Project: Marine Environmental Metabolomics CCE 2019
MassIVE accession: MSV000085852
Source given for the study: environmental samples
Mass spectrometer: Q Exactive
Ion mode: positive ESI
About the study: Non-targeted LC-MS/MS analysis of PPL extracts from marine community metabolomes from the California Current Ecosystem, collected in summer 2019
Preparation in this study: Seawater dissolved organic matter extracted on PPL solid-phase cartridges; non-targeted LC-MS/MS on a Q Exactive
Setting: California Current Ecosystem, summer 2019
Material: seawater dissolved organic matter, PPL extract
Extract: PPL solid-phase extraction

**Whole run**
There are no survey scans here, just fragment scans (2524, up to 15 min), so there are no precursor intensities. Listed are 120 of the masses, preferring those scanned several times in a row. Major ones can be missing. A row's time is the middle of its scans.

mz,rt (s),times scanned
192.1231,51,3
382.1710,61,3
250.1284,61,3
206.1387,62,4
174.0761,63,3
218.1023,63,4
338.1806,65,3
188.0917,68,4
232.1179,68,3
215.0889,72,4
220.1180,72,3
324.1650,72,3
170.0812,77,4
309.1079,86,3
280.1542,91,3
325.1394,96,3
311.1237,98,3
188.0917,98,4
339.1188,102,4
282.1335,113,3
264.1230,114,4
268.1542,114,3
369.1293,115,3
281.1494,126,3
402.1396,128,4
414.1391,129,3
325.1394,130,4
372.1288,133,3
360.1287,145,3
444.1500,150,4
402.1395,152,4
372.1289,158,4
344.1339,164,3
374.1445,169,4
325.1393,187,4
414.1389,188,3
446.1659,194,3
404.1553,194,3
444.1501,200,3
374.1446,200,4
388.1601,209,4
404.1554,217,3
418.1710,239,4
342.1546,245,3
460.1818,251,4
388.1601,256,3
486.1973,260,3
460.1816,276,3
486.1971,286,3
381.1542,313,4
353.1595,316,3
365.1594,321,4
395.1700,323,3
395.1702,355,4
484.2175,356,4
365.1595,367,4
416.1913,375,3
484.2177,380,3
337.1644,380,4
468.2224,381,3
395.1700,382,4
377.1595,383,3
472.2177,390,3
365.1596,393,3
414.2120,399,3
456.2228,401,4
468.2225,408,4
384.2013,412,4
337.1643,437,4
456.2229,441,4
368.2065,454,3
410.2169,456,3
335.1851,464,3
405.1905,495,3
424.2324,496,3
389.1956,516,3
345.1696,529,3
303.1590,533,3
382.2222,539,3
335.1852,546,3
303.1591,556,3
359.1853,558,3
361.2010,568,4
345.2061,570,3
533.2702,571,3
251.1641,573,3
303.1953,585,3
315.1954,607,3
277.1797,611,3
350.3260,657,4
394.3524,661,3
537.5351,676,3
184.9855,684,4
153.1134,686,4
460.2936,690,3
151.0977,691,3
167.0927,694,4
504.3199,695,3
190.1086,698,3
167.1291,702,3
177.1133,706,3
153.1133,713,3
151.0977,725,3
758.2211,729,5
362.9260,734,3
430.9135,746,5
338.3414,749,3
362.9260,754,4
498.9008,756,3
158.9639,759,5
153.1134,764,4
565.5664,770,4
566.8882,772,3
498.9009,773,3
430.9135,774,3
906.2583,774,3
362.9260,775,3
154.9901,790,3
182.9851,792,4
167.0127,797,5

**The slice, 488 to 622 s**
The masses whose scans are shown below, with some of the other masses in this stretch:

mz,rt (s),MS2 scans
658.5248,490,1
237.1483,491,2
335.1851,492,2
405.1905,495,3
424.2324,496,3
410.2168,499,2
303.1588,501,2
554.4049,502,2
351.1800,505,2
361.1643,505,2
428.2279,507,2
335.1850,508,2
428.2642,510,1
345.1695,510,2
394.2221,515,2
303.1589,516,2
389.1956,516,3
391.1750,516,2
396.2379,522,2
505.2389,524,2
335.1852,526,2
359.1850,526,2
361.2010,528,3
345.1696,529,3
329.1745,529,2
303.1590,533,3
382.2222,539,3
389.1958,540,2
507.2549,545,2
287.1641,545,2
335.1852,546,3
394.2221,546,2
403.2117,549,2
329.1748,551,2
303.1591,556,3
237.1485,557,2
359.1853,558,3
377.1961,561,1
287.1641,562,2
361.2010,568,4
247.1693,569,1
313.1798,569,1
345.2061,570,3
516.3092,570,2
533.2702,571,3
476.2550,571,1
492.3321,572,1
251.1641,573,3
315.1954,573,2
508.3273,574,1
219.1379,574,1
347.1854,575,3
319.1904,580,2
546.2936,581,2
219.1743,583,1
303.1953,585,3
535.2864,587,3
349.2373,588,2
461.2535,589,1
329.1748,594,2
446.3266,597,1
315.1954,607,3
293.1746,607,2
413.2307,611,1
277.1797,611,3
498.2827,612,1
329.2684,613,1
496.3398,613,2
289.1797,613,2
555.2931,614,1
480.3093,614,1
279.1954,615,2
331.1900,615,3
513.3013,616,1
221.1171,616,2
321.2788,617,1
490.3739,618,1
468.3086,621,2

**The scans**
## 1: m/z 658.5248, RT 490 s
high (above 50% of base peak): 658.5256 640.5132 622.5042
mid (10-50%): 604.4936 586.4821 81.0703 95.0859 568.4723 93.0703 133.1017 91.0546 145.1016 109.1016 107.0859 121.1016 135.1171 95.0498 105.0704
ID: Ion formula C37H72NO8+; adduct and structure open. Confidence 0.94.
Annotated peaks:
  81.0703 = C6H9+
  91.0546 = C7H7+
  93.0703 = C7H9+
  95.0498 = C6H7O+
  95.0859 = C7H11+
  105.0704 = C8H9+
  107.0859 = C8H11+
  109.1016 = C8H13+
  121.1016 = C9H13+
  133.1017 = C10H13+
  135.1171 = C10H15+
  568.4723 = C37H62NO3+
  604.4936 = C37H66NO5+
  622.5042 = C37H68NO6+
  658.5256 = C37H72NO8+ (precursor)

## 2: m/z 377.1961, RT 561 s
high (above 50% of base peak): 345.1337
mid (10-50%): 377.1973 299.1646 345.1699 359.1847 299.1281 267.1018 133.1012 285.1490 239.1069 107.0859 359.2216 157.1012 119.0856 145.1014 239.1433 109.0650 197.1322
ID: Ion formula C21H29O6+; adduct and structure open. Confidence 0.95.
Annotated peaks:
  107.0859 = C8H11+
  109.0650 = C7H9O+
  119.0856 = C9H11+
  133.1012 = C10H13+
  197.1322 = C15H17+
  239.1433 = C17H19O+
  285.1490 = C18H21O3+
  299.1281 = C18H19O4+
  299.1646 = C19H23O3+
  345.1699 = C20H25O5+
  377.1973 = C21H29O6+ (precursor)

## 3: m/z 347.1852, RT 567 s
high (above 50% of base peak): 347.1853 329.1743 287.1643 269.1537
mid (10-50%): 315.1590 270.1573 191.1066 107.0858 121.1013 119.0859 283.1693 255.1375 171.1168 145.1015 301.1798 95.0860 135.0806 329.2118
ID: Ion formula C20H27O5+; adduct and structure open. Confidence 1.00.
Annotated peaks:
  95.0860 = C7H11+
  107.0858 = C8H11+
  119.0859 = C9H11+
  121.1013 = C9H13+
  135.0806 = C9H11O+
  171.1168 = C13H15+
  191.1066 = C12H15O2+
  269.1537 = C18H21O2+
  283.1693 = C19H23O2+
  287.1643 = C18H23O3+
  301.1798 = C19H25O3+
  315.1590 = C19H23O4+
  347.1853 = C20H27O5+ (precursor)

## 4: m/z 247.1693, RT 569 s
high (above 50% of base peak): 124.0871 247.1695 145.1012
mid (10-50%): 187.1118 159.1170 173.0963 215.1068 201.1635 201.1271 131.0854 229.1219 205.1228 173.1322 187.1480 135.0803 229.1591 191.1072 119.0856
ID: Ion formula C16H23O2+; adduct and structure open. Confidence 1.00.
Annotated peaks:
  119.0856 = C9H11+
  131.0854 = C10H11+
  135.0803 = C9H11O+
  159.1170 = C12H15+
  173.1322 = C13H17+
  187.1118 = C13H15O+
  187.1480 = C14H19+
  191.1072 = C12H15O2+
  201.1271 = C14H17O+
  201.1635 = C15H21+
  205.1228 = C13H17O2+
  229.1591 = C16H21O+
  247.1695 = C16H23O2+ (precursor)

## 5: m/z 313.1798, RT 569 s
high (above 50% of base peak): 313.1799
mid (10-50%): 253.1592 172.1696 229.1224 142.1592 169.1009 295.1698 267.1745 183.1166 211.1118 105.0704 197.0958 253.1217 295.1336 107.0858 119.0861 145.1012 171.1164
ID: Best ion formula, uncertain: C20H25O3+. Confidence 0.88.
Annotated peaks:
  105.0704 = C8H9+
  107.0858 = C8H11+
  119.0861 = C9H11+
  169.1009 = C13H13+
  171.1164 = C13H15+
  183.1166 = C14H15+
  197.0958 = C14H13O+
  211.1118 = C15H15O+
  229.1224 = C15H17O2+
  253.1592 = C18H21O+
  267.1745 = C19H23O+
  295.1698 = C20H23O2+
  313.1799 = C20H25O3+ (precursor)

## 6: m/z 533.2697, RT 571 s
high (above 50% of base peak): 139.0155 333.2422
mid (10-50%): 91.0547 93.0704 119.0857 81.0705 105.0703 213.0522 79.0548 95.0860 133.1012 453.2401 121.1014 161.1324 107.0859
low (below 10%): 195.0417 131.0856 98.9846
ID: Small ions: 161.1324 C12H17+, 133.1012 C10H13+, 131.0856 C10H11+, 121.1014 C9H13+, 119.0857 C9H11+, 107.0859 C8H11+, 105.0703 C8H9+, 95.0860 C7H11+, 93.0704 C7H9+, 91.0547 C7H7+, 81.0705 C6H9+, 79.0548 C6H7+. Often a marker: 91.0547 (benzyl or tropylium); isomers are possible. Candidate ion formulas, none certain: C26H46O7PS+, score 0.10.

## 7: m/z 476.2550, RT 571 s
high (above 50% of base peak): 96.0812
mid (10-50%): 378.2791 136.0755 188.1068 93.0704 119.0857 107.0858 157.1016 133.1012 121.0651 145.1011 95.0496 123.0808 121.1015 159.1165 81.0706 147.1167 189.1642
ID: Mass differences fit H3PO4 to 378.2791. Small ions: 147.1167 C11H15+, 133.1012 C10H13+, 123.0808 C8H11O+, 121.1015 C9H13+, 121.0651 C8H9O+, 119.0857 C9H11+, 107.0858 C8H11+, 96.0812 C6H10N+, 95.0496 C6H7O+, 93.0704 C7H9+, 81.0706 C6H9+.

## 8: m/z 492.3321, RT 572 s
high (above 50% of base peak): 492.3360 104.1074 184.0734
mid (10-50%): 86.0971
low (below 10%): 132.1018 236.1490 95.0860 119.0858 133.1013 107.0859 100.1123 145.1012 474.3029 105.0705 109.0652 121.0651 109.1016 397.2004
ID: Candidate ion formulas, none certain: C28H46NO6+, score 0.85. If C28H46NO6+: assigned ions: 236.1490 C10H22NO5+, 133.1013 C10H13+, 132.1018 C6H14NO2+, 121.0651 C8H9O+, 119.0858 C9H11+, 109.1016 C8H13+, 109.0652 C7H9O+, 107.0859 C8H11+, 105.0705 C8H9+, 104.1074 C5H14NO+, 100.1123 C6H14N+, 95.0860 C7H11+, 86.0971 C5H12N+.

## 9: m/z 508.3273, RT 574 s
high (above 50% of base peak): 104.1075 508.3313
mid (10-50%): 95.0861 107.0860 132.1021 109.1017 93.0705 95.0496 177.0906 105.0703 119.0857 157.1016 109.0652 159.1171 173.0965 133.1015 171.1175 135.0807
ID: Best ion formula, uncertain: C28H46NO7+. Confidence 0.54.
Annotated peaks:
  93.0705 = C7H9+
  95.0496 = C6H7O+
  95.0861 = C7H11+
  104.1075 = C5H14NO+
  105.0703 = C8H9+
  107.0860 = C8H11+
  109.0652 = C7H9O+
  109.1017 = C8H13+
  119.0857 = C9H11+
  132.1021 = C6H14NO2+
  133.1015 = C10H13+
  135.0807 = C9H11O+
  159.1171 = C12H15+
  171.1175 = C13H15+
  177.0906 = C11H13O2+
  508.3313 = C28H46NO7+ (precursor)

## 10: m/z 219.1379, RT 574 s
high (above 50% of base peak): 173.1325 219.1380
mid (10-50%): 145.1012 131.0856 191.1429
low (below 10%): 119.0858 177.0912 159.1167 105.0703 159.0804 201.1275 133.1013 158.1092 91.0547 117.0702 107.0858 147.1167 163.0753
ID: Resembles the [M+H]+ spectrum of Dehydrocostus lactone (C=C1C(=O)OC2C1CCC(=C)C1CCC(=C)C12, m/z 231.1380); the precursor differs by -C. So [M+H]+ of C14H18O2. The scaffold is a hypothesis.
Annotated peaks:
  91.0547 = C7H7+
  105.0703 = C8H9+
  107.0858 = C8H11+
  117.0702 = C9H9+
  119.0858 = C9H11+
  131.0856 = C10H11+
  133.1013 = C10H13+
  147.1167 = C11H15+
  159.0804 = C11H11O+
  159.1167 = C12H15+
  163.0753 = C10H11O2+
  173.1325 = C13H17+
  177.0912 = C11H13O2+
  191.1429 = C13H19O+
  201.1275 = C14H17O+
  219.1380 = C14H19O2+ (precursor)

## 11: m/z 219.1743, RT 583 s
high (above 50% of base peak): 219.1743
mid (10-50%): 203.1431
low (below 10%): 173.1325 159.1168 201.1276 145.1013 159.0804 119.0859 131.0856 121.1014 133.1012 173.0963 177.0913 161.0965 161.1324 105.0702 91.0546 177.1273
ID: Ion formula C15H23O+; adduct and structure open. Confidence 1.00.
Annotated peaks:
  91.0546 = C7H7+
  105.0702 = C8H9+
  119.0859 = C9H11+
  121.1014 = C9H13+
  131.0856 = C10H11+
  133.1012 = C10H13+
  159.1168 = C12H15+
  161.0965 = C11H13O+
  161.1324 = C12H17+
  173.1325 = C13H17+
  177.1273 = C12H17O+
  203.1431 = C14H19O+
  219.1743 = C15H23O+ (precursor)

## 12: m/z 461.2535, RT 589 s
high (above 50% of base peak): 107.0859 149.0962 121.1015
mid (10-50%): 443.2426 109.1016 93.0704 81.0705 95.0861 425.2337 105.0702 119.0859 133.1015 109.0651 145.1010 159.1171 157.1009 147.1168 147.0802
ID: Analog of Bufarenogin (CC12CCC(O)CC1CCC1C2C(=O)C(O)C2(C)C(c3ccc(=O)oc3)CCC12O); mass difference +44.0262, +C2H4O. Likely C26H36O7, observed as [M+H]+. Treat the relationship as a lead only.
Annotated peaks:
  81.0705 = C6H9+
  93.0704 = C7H9+
  95.0861 = C7H11+
  105.0702 = C8H9+
  107.0859 = C8H11+
  109.0651 = C7H9O+
  109.1016 = C8H13+
  119.0859 = C9H11+
  121.1015 = C9H13+
  133.1015 = C10H13+
  147.0802 = C10H11O+
  147.1168 = C11H15+
  149.0962 = C10H13O+
  159.1171 = C12H15+
  443.2426 = C26H35O6+

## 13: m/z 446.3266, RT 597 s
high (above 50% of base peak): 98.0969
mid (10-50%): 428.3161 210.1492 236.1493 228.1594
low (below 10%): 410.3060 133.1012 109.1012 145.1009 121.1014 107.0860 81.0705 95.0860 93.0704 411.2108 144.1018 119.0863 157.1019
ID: Ion formula C27H44NO4+; adduct and structure open. Confidence 0.99.
Annotated peaks:
  81.0705 = C6H9+
  93.0704 = C7H9+
  95.0860 = C7H11+
  98.0969 = C6H12N+
  107.0860 = C8H11+
  109.1012 = C8H13+
  119.0863 = C9H11+
  121.1014 = C9H13+
  133.1012 = C10H13+
  144.1018 = C7H14NO2+
  210.1492 = C12H20NO2+
  228.1594 = C12H22NO3+
  410.3060 = C27H40NO2+
  428.3161 = C27H42NO3+

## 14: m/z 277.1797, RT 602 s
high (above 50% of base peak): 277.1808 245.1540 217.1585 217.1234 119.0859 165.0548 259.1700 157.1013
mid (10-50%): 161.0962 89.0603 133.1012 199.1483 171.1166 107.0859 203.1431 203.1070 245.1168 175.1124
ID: Ion formula C17H25O3+; adduct and structure open. Confidence 1.00.
Annotated peaks:
  107.0859 = C8H11+
  119.0859 = C9H11+
  133.1012 = C10H13+
  161.0962 = C11H13O+
  165.0548 = C9H9O3+
  171.1166 = C13H15+
  175.1124 = C12H15O+
  199.1483 = C15H19+
  203.1070 = C13H15O2+
  203.1431 = C14H19O+
  217.1234 = C14H17O2+
  217.1585 = C15H21O+
  245.1540 = C16H21O2+
  259.1700 = C17H23O2+
  277.1808 = C17H25O3+ (precursor)

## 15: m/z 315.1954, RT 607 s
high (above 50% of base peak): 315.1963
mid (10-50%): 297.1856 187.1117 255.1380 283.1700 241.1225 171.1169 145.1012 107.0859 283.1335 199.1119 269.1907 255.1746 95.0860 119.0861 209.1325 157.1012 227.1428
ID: Ion formula C20H27O3+; adduct and structure open. Confidence 1.00.
Annotated peaks:
  95.0860 = C7H11+
  107.0859 = C8H11+
  119.0861 = C9H11+
  171.1169 = C13H15+
  187.1117 = C13H15O+
  199.1119 = C14H15O+
  209.1325 = C16H17+
  227.1428 = C16H19O+
  241.1225 = C16H17O2+
  255.1380 = C17H19O2+
  255.1746 = C18H23O+
  269.1907 = C19H25O+
  283.1700 = C19H23O2+
  297.1856 = C20H25O2+
  315.1963 = C20H27O3+ (precursor)

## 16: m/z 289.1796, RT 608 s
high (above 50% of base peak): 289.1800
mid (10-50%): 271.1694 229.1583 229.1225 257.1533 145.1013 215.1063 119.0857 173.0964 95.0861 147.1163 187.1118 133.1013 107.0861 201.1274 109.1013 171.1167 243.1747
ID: Ion formula C18H25O3+; adduct and structure open. Confidence 0.99.
Annotated peaks:
  95.0861 = C7H11+
  107.0861 = C8H11+
  109.1013 = C8H13+
  119.0857 = C9H11+
  133.1013 = C10H13+
  147.1163 = C11H15+
  171.1167 = C13H15+
  187.1118 = C13H15O+
  201.1274 = C14H17O+
  229.1225 = C15H17O2+
  243.1747 = C17H23O+
  271.1694 = C18H23O2+
  289.1800 = C18H25O3+ (precursor)

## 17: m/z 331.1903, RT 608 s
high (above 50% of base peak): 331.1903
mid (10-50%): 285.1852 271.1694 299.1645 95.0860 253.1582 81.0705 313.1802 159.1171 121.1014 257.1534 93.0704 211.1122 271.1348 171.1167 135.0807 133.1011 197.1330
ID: Ion formula C20H27O4+; adduct and structure open. Confidence 1.00.
Annotated peaks:
  81.0705 = C6H9+
  93.0704 = C7H9+
  95.0860 = C7H11+
  121.1014 = C9H13+
  133.1011 = C10H13+
  135.0807 = C9H11O+
  159.1171 = C12H15+
  171.1167 = C13H15+
  197.1330 = C15H17+
  211.1122 = C15H15O+
  271.1694 = C18H23O2+
  285.1852 = C19H25O2+
  299.1645 = C19H23O3+
  313.1802 = C20H25O3+
  331.1903 = C20H27O4+ (precursor)

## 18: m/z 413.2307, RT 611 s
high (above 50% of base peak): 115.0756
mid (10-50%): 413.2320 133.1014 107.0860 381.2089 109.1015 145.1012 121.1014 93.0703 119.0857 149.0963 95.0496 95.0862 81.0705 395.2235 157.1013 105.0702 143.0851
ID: Best ion formula, uncertain: C25H33O5+. This ion alone may not settle the call. Confidence 0.75.
Annotated peaks:
  81.0705 = C6H9+
  93.0703 = C7H9+
  95.0496 = C6H7O+
  95.0862 = C7H11+
  105.0702 = C8H9+
  107.0860 = C8H11+
  109.1015 = C8H13+
  115.0756 = C6H11O2+
  119.0857 = C9H11+
  121.1014 = C9H13+
  133.1014 = C10H13+
  143.0851 = C11H11+
  149.0963 = C10H13O+
  395.2235 = C25H31O4+
  413.2320 = C25H33O5+ (precursor)

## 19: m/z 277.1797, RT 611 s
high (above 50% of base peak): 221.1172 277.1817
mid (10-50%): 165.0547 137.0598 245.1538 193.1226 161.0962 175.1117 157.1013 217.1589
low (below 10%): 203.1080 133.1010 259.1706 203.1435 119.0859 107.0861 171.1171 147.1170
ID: Ion formula C17H25O3+; adduct and structure open. Confidence 1.00.
Annotated peaks:
  107.0861 = C8H11+
  119.0859 = C9H11+
  133.1010 = C10H13+
  137.0598 = C8H9O2+
  147.1170 = C11H15+
  161.0962 = C11H13O+
  165.0547 = C9H9O3+
  171.1171 = C13H15+
  175.1117 = C12H15O+
  193.1226 = C12H17O2+
  203.1080 = C13H15O2+
  203.1435 = C14H19O+
  217.1589 = C15H21O+
  221.1172 = C13H17O3+
  245.1538 = C16H21O2+
  259.1706 = C17H23O2+
  277.1817 = C17H25O3+ (precursor)

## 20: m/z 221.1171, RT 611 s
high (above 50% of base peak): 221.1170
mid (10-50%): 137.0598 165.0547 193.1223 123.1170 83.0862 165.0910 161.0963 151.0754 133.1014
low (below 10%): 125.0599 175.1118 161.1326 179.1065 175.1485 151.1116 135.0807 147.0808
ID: Ion formula C13H17O3+; adduct and structure open. This scan alone may not settle the call. Confidence 0.98.
Annotated peaks:
  83.0862 = C6H11+
  123.1170 = C9H15+
  125.0599 = C7H9O2+
  133.1014 = C10H13+
  135.0807 = C9H11O+
  137.0598 = C8H9O2+
  147.0808 = C10H11O+
  151.0754 = C9H11O2+
  151.1116 = C10H15O+
  161.0963 = C11H13O+
  165.0547 = C9H9O3+
  165.0910 = C10H13O2+
  175.1118 = C12H15O+
  179.1065 = C11H15O2+
  193.1223 = C12H17O2+
  221.1170 = C13H17O3+ (precursor)

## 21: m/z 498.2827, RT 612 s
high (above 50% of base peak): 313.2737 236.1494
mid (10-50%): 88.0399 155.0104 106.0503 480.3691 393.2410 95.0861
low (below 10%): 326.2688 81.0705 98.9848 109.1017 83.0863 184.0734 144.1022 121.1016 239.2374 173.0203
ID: Probably LPS 16:0, C22H44NO9P, as [M+H]+. Confidence 0.85.
Annotated peaks:
  81.0705 = C6H9+
  83.0863 = C6H11+
  88.0399 = C3H6NO2+
  95.0861 = C7H11+
  98.9848 = H4O4P+
  106.0503 = C3H8NO3+
  109.1017 = C8H13+
  121.1016 = C9H13+
  144.1022 = C7H14NO2+
  155.0104 = C3H8O5P+
  184.0734 = C5H15NO4P+
  236.1494 = C10H22NO5+
  239.2374 = C16H31O+
  313.2737 = C19H37O3+
  326.2688 = C19H36NO3+
  393.2410 = C19H38O6P+

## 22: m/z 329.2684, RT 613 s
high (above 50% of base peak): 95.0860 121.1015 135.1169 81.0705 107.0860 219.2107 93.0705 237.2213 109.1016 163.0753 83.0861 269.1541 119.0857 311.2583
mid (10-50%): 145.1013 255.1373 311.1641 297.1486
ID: C19H37O4+; most likely C19H36O4 as [M+H]+. No structure assigned. Confidence 0.95. Class: Glycerolipids.
Annotated peaks:
  81.0705 = C6H9+
  83.0861 = C6H11+
  93.0705 = C7H9+
  95.0860 = C7H11+
  107.0860 = C8H11+
  109.1016 = C8H13+
  119.0857 = C9H11+
  121.1015 = C9H13+
  135.1169 = C10H15+
  219.2107 = C16H27+
  237.2213 = C16H29O+
  311.2583 = C19H35O3+

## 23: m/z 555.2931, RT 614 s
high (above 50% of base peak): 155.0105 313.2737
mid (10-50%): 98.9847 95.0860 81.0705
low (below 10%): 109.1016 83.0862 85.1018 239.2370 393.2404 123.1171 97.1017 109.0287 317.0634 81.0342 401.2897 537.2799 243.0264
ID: Probably LPI 16:0, C25H49O12P, as [M+H-H2O]+. Confidence 0.82.
Annotated peaks:
  81.0705 = C6H9+
  83.0862 = C6H11+
  85.1018 = C6H13+
  95.0860 = C7H11+
  97.1017 = C7H13+
  98.9847 = H4O4P+
  109.0287 = C6H5O2+
  109.1016 = C8H13+
  123.1171 = C9H15+
  155.0105 = C3H8O5P+
  239.2370 = C16H31O+
  313.2737 = C19H37O3+
  317.0634 = C9H18O10P+
  393.2404 = C19H38O6P+

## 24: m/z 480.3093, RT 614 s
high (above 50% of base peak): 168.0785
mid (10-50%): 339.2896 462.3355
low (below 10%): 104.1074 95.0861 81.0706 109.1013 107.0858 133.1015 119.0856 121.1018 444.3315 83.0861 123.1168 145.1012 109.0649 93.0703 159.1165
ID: A weak lead: LPE 18:1, C23H46NO7P, [M+H]+. Confidence 0.52.
Annotated peaks:
  95.0861 = C7H11+
  104.1074 = C5H14NO+
  168.0785 = C5H15NO3P+
  339.2896 = C21H39O3+

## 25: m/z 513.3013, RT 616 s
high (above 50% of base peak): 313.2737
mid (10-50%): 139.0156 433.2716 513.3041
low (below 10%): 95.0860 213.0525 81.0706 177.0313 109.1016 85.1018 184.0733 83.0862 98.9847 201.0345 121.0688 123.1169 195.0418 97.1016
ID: Small ions: 95.0860 C7H11+, 81.0706 C6H9+.

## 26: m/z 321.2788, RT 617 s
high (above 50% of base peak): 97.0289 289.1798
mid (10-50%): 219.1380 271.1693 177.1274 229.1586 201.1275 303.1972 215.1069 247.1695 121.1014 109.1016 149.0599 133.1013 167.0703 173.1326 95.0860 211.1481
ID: [M+H]+ of C21H36O2; best candidate, uncertain: pregnanediol, CC(O)C1CCC2C3CCC4CC(O)CCC4(C)C3CCC12C.

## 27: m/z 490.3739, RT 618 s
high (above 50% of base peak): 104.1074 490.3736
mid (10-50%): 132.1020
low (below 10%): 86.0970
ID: Likely LDGCC 16:0, CCCCCCCCCCCCCCCC(=O)OCC(O)COC(OCC[N+](C)(C)C)C(=O)[O-] or a close isomer (C26H51NO7, [M+H]+). Confidence 0.84.
Annotated peaks:
  104.1074 = C5H14NO+
  132.1020 = C6H14NO2+
  490.3736 = C26H52NO7+ (precursor)

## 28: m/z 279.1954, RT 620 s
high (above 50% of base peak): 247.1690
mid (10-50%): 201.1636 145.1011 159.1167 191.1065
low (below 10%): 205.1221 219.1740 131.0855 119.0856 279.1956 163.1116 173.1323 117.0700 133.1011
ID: Ion formula C17H27O3+; adduct and structure open.

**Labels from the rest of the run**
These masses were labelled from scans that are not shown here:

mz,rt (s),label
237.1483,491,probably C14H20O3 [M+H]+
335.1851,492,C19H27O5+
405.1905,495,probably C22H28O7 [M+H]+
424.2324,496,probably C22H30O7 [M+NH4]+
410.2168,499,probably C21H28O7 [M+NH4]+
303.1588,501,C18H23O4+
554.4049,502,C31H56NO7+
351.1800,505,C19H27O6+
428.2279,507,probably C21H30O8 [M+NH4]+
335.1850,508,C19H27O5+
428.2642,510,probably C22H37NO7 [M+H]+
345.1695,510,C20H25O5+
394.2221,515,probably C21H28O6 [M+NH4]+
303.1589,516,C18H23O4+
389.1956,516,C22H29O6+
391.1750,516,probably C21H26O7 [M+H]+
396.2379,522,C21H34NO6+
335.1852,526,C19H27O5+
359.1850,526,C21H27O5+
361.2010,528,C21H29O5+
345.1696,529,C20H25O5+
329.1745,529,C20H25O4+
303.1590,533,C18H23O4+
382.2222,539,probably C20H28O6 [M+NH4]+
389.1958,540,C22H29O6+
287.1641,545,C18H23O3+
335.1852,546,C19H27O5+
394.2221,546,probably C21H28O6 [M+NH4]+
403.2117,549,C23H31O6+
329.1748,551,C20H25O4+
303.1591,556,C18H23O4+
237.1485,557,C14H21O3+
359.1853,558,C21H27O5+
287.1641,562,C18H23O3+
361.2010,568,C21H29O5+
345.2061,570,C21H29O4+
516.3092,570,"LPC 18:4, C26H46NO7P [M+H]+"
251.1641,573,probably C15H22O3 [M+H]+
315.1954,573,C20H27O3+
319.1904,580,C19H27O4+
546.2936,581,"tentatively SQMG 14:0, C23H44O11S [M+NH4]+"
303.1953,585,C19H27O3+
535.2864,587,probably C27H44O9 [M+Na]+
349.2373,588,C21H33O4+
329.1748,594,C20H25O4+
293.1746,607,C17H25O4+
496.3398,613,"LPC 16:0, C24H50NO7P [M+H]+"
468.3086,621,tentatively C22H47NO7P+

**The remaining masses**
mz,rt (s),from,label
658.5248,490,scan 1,C37H72NO8+
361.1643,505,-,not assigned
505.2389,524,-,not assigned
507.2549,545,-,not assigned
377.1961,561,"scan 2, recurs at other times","C21H29O6+ (perhaps background, or a peak's tail)"
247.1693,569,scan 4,C16H23O2+
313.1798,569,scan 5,tentatively C20H25O3+
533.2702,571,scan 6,not assigned
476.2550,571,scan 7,not assigned
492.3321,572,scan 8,not assigned
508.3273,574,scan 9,tentatively C28H46NO7+
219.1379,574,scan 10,probably C14H18O2 [M+H]+
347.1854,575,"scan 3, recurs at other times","C20H27O5+ (perhaps background, or a peak's tail)"
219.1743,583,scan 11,C15H23O+
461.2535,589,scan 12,probably C26H36O7 [M+H]+
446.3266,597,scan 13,C27H44NO4+
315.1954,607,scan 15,C20H27O3+
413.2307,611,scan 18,tentatively C25H33O5+
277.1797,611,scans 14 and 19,C17H25O3+
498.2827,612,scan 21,"likely LPS 16:0, C22H44NO9P [M+H]+"
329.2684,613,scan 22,probably C19H36O4 [M+H]+
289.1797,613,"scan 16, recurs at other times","C18H25O3+ (perhaps background, or a peak's tail)"
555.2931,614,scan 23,"likely LPI 16:0, C25H49O12P [M+H-H2O]+"
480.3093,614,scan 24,"tentatively LPE 18:1, C23H46NO7P [M+H]+"
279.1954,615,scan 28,probably C17H27O3+
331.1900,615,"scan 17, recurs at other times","C20H27O4+ (perhaps background, or a peak's tail)"
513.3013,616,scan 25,not assigned
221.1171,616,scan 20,probably C13H17O3+
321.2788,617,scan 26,"tentatively pregnanediol, C21H36O2 [M+H]+"
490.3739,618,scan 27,"likely LDGCC 16:0 or an isomer, C26H51NO7 [M+H]+"